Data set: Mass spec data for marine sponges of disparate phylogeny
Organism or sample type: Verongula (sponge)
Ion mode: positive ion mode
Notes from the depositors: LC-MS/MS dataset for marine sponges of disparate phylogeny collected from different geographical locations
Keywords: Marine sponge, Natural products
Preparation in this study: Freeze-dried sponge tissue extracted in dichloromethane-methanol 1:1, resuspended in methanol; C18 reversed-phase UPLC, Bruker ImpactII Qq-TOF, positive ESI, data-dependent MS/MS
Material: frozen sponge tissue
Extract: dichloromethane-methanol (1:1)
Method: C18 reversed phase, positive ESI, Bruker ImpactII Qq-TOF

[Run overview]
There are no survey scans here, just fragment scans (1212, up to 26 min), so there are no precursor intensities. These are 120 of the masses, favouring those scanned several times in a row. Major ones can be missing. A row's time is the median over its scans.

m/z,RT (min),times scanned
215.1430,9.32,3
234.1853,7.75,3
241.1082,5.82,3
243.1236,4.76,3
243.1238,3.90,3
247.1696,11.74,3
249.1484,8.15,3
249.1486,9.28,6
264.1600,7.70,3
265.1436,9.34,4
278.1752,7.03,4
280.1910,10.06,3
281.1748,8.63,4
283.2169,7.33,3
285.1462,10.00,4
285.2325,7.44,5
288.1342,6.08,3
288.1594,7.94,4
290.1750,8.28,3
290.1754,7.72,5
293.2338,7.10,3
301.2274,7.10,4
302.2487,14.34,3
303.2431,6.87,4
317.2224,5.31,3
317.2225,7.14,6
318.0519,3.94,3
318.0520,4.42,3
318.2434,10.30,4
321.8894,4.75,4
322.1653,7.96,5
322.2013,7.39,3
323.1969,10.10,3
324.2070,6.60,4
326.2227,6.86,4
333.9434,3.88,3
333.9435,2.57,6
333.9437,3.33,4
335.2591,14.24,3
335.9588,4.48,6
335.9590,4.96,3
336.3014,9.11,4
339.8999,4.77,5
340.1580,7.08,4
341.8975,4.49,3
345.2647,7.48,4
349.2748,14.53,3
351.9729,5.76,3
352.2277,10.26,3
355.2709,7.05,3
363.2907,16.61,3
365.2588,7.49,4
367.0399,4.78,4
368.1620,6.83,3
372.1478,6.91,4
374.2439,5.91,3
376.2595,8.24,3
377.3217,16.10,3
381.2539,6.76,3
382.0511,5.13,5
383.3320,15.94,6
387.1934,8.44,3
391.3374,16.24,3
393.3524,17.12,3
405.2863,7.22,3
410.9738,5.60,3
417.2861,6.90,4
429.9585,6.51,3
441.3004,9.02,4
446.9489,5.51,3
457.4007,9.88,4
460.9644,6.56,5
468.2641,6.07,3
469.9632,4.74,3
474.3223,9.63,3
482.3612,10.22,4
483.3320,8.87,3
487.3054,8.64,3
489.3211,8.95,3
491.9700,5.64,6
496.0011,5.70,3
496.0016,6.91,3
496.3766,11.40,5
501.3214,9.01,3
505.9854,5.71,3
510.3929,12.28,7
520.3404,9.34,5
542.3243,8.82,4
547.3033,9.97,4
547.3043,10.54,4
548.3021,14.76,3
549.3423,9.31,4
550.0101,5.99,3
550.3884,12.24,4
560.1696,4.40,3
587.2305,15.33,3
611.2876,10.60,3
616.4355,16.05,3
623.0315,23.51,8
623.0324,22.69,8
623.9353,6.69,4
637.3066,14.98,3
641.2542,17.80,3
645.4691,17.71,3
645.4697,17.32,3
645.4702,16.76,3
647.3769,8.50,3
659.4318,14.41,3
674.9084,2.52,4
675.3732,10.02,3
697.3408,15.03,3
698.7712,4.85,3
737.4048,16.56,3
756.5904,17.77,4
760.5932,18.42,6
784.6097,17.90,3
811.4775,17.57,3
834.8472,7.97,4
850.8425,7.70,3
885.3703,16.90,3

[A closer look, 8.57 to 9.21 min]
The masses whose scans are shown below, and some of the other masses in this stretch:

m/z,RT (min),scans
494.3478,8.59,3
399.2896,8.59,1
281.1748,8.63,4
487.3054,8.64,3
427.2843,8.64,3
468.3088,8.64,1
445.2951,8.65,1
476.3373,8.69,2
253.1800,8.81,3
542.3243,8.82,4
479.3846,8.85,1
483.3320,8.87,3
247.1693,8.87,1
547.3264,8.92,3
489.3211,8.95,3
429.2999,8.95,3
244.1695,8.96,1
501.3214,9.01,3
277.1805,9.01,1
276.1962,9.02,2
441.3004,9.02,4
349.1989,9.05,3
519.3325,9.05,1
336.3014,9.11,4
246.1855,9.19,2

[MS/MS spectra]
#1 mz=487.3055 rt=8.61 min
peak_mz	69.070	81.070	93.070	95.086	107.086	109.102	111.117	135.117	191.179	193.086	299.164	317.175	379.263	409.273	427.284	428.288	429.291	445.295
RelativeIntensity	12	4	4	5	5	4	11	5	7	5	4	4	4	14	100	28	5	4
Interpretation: Ion formula C29H43O6+; adduct and structure open.
Assigned peaks:
- 445.295 C27H41O5+ (loss of C2H2O)
- 427.284 C27H39O4+ (loss of C2H4O2)
- 409.273 C27H37O3+ (loss of C2H6O3)
- 379.263 C26H35O2+
- 299.164 C19H23O3+
- 193.086 C11H13O3+
- 191.179 C14H23+
- 135.117 C10H15+
- 111.117 C8H15+
- 107.086 C8H11+
- 95.086 C7H11+
- 81.070 C6H9+
- 69.070 C5H9+

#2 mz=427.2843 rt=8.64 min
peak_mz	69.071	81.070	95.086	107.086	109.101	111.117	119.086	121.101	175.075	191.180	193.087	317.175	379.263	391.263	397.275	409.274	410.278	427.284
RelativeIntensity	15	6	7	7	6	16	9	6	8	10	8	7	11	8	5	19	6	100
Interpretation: Ion formula C27H39O4+; adduct and structure open.
Assigned peaks:
- 427.284 C27H39O4+ (precursor)
- 409.274 C27H37O3+ (loss of H2O)
- 397.275 C26H37O3+ (loss of CH2O)
- 391.263 C27H35O2+ (loss of 2 H2O)
- 379.263 C26H35O2+ (loss of CH4O2)
- 317.175 C19H25O4+
- 193.087 C11H13O3+
- 191.180 C14H23+
- 175.075 C11H11O2+
- 121.101 C9H13+
- 119.086 C9H11+
- 111.117 C8H15+
- 109.101 C8H13+
- 107.086 C8H11+
- 95.086 C7H11+
- 81.070 C6H9+
- 69.071 C5H9+

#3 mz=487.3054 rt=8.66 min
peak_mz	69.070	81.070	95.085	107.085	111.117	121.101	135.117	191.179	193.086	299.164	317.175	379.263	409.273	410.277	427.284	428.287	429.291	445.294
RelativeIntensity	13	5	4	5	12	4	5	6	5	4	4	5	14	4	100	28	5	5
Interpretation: Ion formula C29H43O6+; adduct and structure open.
Assigned peaks:
- 445.294 C27H41O5+ (loss of C2H2O)
- 427.284 C27H39O4+ (loss of C2H4O2)
- 409.273 C27H37O3+ (loss of C2H6O3)
- 379.263 C26H35O2+
- 299.164 C19H23O3+
- 193.086 C11H13O3+
- 191.179 C14H23+
- 135.117 C10H15+
- 111.117 C8H15+
- 107.085 C8H11+
- 95.085 C7H11+
- 81.070 C6H9+
- 69.070 C5H9+

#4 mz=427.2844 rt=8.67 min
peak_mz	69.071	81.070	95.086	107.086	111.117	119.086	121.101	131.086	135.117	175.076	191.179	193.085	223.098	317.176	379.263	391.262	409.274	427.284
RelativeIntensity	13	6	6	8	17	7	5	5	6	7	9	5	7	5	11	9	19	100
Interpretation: Ion formula C27H39O4+; adduct and structure open.
Assigned peaks:
- 427.284 C27H39O4+ (precursor)
- 409.274 C27H37O3+ (loss of H2O)
- 391.262 C27H35O2+ (loss of 2 H2O)
- 379.263 C26H35O2+ (loss of CH4O2)
- 317.176 C19H25O4+
- 223.098 C12H15O4+
- 193.085 C11H13O3+
- 191.179 C14H23+
- 175.076 C11H11O2+
- 135.117 C10H15+
- 131.086 C10H11+
- 121.101 C9H13+
- 119.086 C9H11+
- 111.117 C8H15+
- 107.086 C8H11+
- 95.086 C7H11+
- 81.070 C6H9+
- 69.071 C5H9+

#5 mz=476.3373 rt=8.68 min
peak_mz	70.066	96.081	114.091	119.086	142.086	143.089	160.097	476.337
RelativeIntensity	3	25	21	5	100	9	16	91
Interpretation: Best ion formula, uncertain: C28H46NO5+. Another ion of the same compound would help confirm this.
Assigned peaks:
- 476.337 C28H46NO5+ (precursor)
- 160.097 C7H14NO3+
- 142.086 C7H12NO2+
- 119.086 C9H11+
- 114.091 C6H12NO+
- 96.081 C6H10N+

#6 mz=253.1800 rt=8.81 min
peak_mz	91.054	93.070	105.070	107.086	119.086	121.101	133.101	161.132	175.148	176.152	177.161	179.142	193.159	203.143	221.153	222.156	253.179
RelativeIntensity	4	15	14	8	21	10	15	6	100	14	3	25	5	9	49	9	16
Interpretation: C15H25O3+; most likely C15H24O3 as [M+H]+. No structure assigned.
Assigned peaks:
- 253.179 C15H25O3+ (precursor)
- 221.153 C14H21O2+ (loss of CH4O)
- 203.143 C14H19O+
- 193.159 C13H21O+ (loss of C2H4O2)
- 175.148 C13H19+ (loss of C2H6O3)
- 161.132 C12H17+ (loss of C3H8O3)
- 133.101 C10H13+
- 121.101 C9H13+
- 119.086 C9H11+
- 107.086 C8H11+
- 105.070 C8H9+
- 93.070 C7H9+
- 91.054 C7H7+

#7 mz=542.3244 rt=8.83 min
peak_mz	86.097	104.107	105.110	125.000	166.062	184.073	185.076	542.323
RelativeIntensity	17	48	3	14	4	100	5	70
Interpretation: Lipid: LPC 20:5 (C28H48NO7P, [M+H]+). Double-bond position and branching are not determined.
Assigned peaks:
- 542.323 C28H49NO7P+ (precursor)
- 166.062 C5H13NO3P+
- 125.000 C2H6O4P+
- 104.107 C5H14NO+
- 86.097 C5H12N+

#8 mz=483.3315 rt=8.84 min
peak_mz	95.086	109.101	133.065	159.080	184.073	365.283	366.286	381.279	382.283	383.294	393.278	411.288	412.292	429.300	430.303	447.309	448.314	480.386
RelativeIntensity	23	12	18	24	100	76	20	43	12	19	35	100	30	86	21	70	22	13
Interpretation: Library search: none. No confident formula. Neutral losses: 2 H2O to 447.309, 3 H2O to 429.300. Low-mass fragments fit 109.101 C8H13+, 95.086 C7H11+.

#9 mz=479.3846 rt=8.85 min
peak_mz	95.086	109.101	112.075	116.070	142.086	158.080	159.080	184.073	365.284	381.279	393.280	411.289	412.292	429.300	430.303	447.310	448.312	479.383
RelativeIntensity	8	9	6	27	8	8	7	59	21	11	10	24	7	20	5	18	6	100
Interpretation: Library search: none. No confident formula. Low-mass fragments fit 116.070 C5H10NO2+, 109.101 C8H13+, 95.086 C7H11+.

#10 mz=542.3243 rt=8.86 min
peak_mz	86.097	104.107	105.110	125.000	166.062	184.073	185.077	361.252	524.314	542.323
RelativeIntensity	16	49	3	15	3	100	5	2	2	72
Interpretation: Level 3: LPC 20:5 | C28H48NO7P | [M+H]+.
Assigned peaks:
- 542.323 C28H49NO7P+ (precursor)
- 184.073 C5H15NO4P+
- 125.000 C2H6O4P+
- 104.107 C5H14NO+
- 86.097 C5H12N+

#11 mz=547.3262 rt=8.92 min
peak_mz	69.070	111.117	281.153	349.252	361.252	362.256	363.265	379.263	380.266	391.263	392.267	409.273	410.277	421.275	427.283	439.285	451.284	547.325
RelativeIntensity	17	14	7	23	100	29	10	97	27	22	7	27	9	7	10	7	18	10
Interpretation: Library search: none. No confident formula. Low-mass fragments fit 111.117 C8H15+, 69.070 C5H9+.

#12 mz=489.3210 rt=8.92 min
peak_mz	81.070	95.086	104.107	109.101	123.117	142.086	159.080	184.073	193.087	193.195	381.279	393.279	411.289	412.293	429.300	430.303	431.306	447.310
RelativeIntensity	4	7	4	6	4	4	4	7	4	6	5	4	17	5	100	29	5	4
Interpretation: C29H45O6+; most likely C29H44O6 as [M+H]+. No structure assigned.
Assigned peaks:
- 447.310 C27H43O5+ (loss of C2H2O)
- 429.300 C27H41O4+ (loss of C2H4O2)
- 411.289 C27H39O3+ (loss of C2H6O3)
- 393.279 C27H37O2+
- 381.279 C26H37O2+
- 193.195 C14H25+
- 193.087 C11H13O3+
- 159.080 C11H11O+
- 109.101 C8H13+
- 95.086 C7H11+

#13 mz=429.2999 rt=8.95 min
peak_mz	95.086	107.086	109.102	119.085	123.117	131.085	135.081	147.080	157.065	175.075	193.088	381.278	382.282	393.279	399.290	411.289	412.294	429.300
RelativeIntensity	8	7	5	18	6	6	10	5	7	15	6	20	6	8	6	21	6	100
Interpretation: Ion formula C27H41O4+; adduct and structure open.
Assigned peaks:
- 429.300 C27H41O4+ (precursor)
- 411.289 C27H39O3+ (loss of H2O)
- 399.290 C26H39O3+ (loss of CH2O)
- 393.279 C27H37O2+ (loss of 2 H2O)
- 381.278 C26H37O2+ (loss of CH4O2)
- 175.075 C11H11O2+
- 157.065 C11H9O+
- 147.080 C10H11O+
- 135.081 C9H11O+
- 131.085 C10H11+
- 123.117 C9H15+
- 119.085 C9H11+
- 109.102 C8H13+
- 107.086 C8H11+
- 95.086 C7H11+

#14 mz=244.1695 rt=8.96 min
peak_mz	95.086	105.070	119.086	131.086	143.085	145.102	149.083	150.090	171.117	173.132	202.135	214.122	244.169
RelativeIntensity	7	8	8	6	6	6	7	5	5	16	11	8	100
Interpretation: Best ion formula, uncertain: C16H22NO+.
Chance of each structure for C16H21NO [M+H]+:
- C=C1CCCC2(C)C=C3C(=C(C)C(=O)N3C)CC12 (in silico): 0.07
- 1,3,4a,5-tetramethyl-4,5,6,7-tetrahydrobenzo[f]indol-2-one, CC1=C2CC3(C)C(=CCCC3C)C=C2N(C)C1=O: 0.07
- none of these: 0.86
Assigned peaks:
- 244.169 C16H22NO+ (precursor)
- 214.122 C14H16NO+ (loss of C2H6)
- 202.135 C14H18O+•
- 171.117 C13H15+ (loss of C3H7NO)
- 149.083 C9H11NO+•
- 145.102 C11H13+ (loss of C5H9NO)
- 143.085 C11H11+
- 131.086 C10H11+
- 119.086 C9H11+
- 105.070 C8H9+
- 95.086 C7H11+

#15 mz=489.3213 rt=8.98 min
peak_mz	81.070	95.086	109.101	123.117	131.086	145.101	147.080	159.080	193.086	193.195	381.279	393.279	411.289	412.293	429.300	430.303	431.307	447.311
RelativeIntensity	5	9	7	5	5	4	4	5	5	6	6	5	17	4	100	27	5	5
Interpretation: Ion formula C29H45O6+; adduct and structure open.
Assigned peaks:
- 447.311 C27H43O5+ (loss of C2H2O)
- 429.300 C27H41O4+ (loss of C2H4O2)
- 411.289 C27H39O3+ (loss of C2H6O3)
- 393.279 C27H37O2+
- 381.279 C26H37O2+
- 193.195 C14H25+
- 193.086 C11H13O3+
- 159.080 C11H11O+
- 131.086 C10H11+
- 123.117 C9H15+
- 109.101 C8H13+
- 95.086 C7H11+
- 81.070 C6H9+

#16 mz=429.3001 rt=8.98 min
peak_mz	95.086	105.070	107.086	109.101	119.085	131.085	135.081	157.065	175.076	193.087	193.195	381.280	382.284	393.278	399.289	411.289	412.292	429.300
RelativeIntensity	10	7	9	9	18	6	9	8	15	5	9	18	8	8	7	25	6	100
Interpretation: Ion formula C27H41O4+; adduct and structure open.
Assigned peaks:
- 429.300 C27H41O4+ (precursor)
- 411.289 C27H39O3+ (loss of H2O)
- 399.289 C26H39O3+ (loss of CH2O)
- 393.278 C27H37O2+ (loss of 2 H2O)
- 381.280 C26H37O2+ (loss of CH4O2)
- 193.195 C14H25+
- 193.087 C11H13O3+
- 175.076 C11H11O2+
- 157.065 C11H9O+
- 135.081 C9H11O+
- 131.085 C10H11+
- 119.085 C9H11+
- 109.101 C8H13+
- 107.086 C8H11+
- 105.070 C8H9+
- 95.086 C7H11+

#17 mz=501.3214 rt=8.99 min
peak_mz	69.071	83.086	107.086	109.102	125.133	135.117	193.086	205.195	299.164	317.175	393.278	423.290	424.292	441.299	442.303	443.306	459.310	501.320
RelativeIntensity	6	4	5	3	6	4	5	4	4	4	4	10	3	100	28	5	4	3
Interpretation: C30H45O6+; most likely C30H44O6 as [M+H]+. No structure assigned.
Assigned peaks:
- 501.320 C30H45O6+ (precursor)
- 459.310 C28H43O5+ (loss of C2H2O)
- 441.299 C28H41O4+ (loss of C2H4O2)
- 423.290 C28H39O3+ (loss of C2H6O3)
- 317.175 C19H25O4+
- 299.164 C19H23O3+
- 193.086 C11H13O3+
- 135.117 C10H15+
- 125.133 C9H17+
- 107.086 C8H11+
- 83.086 C6H11+
- 69.071 C5H9+

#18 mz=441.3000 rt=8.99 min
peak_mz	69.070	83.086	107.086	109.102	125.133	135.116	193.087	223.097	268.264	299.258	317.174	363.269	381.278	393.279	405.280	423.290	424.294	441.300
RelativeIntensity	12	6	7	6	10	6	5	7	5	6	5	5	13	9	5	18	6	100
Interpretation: Best ion formula, uncertain: C28H41O4+.
Assigned peaks:
- 441.300 C28H41O4+ (precursor)
- 423.290 C28H39O3+ (loss of H2O)
- 405.280 C28H37O2+ (loss of 2 H2O)
- 393.279 C27H37O2+ (loss of CH4O2)
- 381.278 C26H37O2+ (loss of C2H4O2)
- 363.269 C26H35O+ (loss of C2H6O3)
- 317.174 C19H25O4+
- 299.258 C18H35O3+
- 223.097 C12H15O4+
- 193.087 C11H13O3+
- 135.116 C10H15+
- 125.133 C9H17+
- 109.102 C8H13+
- 107.086 C8H11+
- 83.086 C6H11+
- 69.070 C5H9+

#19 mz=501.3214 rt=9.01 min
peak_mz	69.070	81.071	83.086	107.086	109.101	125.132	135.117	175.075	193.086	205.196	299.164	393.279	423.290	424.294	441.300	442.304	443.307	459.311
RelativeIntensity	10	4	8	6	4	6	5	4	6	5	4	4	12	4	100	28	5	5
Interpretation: Ion formula C30H45O6+; adduct and structure open.
Assigned peaks:
- 459.311 C28H43O5+ (loss of C2H2O)
- 441.300 C28H41O4+ (loss of C2H4O2)
- 423.290 C28H39O3+ (loss of C2H6O3)
- 393.279 C27H37O2+
- 299.164 C19H23O3+
- 205.196 C15H25+
- 193.086 C11H13O3+
- 135.117 C10H15+
- 125.132 C9H17+
- 107.086 C8H11+
- 83.086 C6H11+
- 69.070 C5H9+

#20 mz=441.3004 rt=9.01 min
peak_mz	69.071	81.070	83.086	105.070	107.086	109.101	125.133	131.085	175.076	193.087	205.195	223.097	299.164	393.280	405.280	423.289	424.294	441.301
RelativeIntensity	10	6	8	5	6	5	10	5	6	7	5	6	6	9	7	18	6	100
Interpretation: Ion formula C28H41O4+; adduct and structure open. Class: Steroids and steroid derivatives.
Assigned peaks:
- 441.301 C28H41O4+ (precursor)
- 423.289 C28H39O3+ (loss of H2O)
- 405.280 C28H37O2+ (loss of 2 H2O)
- 393.280 C27H37O2+ (loss of CH4O2)
- 299.164 C19H23O3+
- 223.097 C12H15O4+
- 205.195 C15H25+
- 193.087 C11H13O3+
- 175.076 C11H11O2+
- 131.085 C10H11+
- 125.133 C9H17+
- 109.101 C8H13+
- 107.086 C8H11+
- 105.070 C8H9+
- 83.086 C6H11+
- 81.070 C6H9+
- 69.071 C5H9+

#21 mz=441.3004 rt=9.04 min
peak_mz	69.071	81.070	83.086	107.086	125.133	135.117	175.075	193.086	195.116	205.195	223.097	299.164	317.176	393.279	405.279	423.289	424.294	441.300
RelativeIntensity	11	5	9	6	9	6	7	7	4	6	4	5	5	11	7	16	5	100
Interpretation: Ion formula C28H41O4+; adduct and structure open. Class: Steroids and steroid derivatives.
Assigned peaks:
- 441.300 C28H41O4+ (precursor)
- 423.289 C28H39O3+ (loss of H2O)
- 405.279 C28H37O2+ (loss of 2 H2O)
- 393.279 C27H37O2+ (loss of CH4O2)
- 317.176 C19H25O4+
- 299.164 C19H23O3+
- 223.097 C12H15O4+
- 205.195 C15H25+
- 193.086 C11H13O3+
- 175.075 C11H11O2+
- 135.117 C10H15+
- 125.133 C9H17+
- 107.086 C8H11+
- 83.086 C6H11+
- 81.070 C6H9+
- 69.071 C5H9+

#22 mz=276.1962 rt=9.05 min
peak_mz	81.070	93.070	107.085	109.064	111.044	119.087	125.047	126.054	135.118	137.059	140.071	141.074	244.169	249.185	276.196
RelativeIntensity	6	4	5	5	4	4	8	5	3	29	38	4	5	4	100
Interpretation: Ion formula C17H26NO2+; adduct and structure open.
Assigned peaks:
- 276.196 C17H26NO2+ (precursor)
- 249.185 C16H25O2+ (loss of HCN)
- 244.169 C16H22NO+ (loss of CH4O)
- 140.071 C7H10NO2+
- 137.059 C8H9O2+
- 135.118 C10H15+
- 126.054 C6H8NO2+
- 125.047 C6H7NO2+•
- 119.087 C9H11+
- 111.044 C6H7O2+
- 109.064 C7H9O+
- 107.085 C8H11+
- 93.070 C7H9+
- 81.070 C6H9+

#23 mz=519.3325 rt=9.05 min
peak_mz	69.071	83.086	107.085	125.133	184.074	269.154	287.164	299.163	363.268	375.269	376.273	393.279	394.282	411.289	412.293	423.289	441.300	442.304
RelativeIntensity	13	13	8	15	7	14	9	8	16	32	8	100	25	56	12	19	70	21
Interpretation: Best ion formula, uncertain: C30H47O7+.
Assigned peaks:
- 441.300 C28H41O4+ (loss of C2H6O3)
- 423.289 C28H39O3+
- 411.289 C27H39O3+
- 393.279 C27H37O2+
- 375.269 C27H35O+
- 299.163 C19H23O3+
- 287.164 C18H23O3+
- 269.154 C18H21O2+
- 125.133 C9H17+
- 107.085 C8H11+
- 83.086 C6H11+
- 69.071 C5H9+

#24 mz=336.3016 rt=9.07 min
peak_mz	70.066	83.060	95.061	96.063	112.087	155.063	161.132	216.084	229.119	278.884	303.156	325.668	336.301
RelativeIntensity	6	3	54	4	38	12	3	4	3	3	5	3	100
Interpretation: C20H38N3O+; most likely C20H37N3O as [M+H]+. No structure assigned. Class: Fatty Acyls.
Assigned peaks:
- 336.301 C20H38N3O+ (precursor)
- 161.132 C12H17+
- 112.087 C5H10N3+
- 95.061 C5H7N2+
- 83.060 C4H7N2+
- 70.066 C4H8N+

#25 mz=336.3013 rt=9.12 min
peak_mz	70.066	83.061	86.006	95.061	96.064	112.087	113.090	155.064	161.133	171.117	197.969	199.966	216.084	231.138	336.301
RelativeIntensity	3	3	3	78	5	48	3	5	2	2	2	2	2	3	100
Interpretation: C20H38N3O+; most likely C20H37N3O as [M+H]+. No structure assigned.
Assigned peaks:
- 336.301 C20H38N3O+ (precursor)
- 112.087 C5H10N3+
- 95.061 C5H7N2+
- 83.061 C4H7N2+

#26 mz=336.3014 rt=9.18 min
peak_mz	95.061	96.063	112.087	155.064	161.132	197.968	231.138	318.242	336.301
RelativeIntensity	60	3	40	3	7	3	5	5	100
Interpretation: C20H38N3O+; most likely C20H37N3O as [M+H]+. No structure assigned. Class: Fatty Acyls.
Assigned peaks:
- 336.301 C20H38N3O+ (precursor)
- 161.132 C12H17+
- 112.087 C5H10N3+
- 95.061 C5H7N2+

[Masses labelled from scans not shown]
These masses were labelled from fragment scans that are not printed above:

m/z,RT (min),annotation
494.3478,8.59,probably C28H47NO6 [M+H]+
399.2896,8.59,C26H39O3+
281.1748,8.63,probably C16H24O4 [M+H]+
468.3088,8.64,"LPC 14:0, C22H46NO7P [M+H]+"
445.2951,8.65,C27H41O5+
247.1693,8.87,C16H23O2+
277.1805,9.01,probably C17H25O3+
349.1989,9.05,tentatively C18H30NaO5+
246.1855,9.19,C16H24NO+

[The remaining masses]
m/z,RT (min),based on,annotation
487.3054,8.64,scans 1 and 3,C29H43O6+
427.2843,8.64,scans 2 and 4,C27H39O4+
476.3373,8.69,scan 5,tentatively C28H46NO5+
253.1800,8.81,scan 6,probably C15H24O3 [M+H]+
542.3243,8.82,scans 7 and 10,"LPC 20:5, C28H48NO7P [M+H]+"
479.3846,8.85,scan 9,unassigned
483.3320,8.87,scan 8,unassigned
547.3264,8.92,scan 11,unassigned
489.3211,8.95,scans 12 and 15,probably C29H44O6 [M+H]+
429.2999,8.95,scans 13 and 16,C27H41O4+
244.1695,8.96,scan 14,tentatively C16H22NO+
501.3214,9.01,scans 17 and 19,probably C30H44O6 [M+H]+
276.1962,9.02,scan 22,C17H26NO2+
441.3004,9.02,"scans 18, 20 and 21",tentatively C28H41O4+
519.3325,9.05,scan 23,tentatively C30H47O7+
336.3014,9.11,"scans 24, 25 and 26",probably C20H37N3O [M+H]+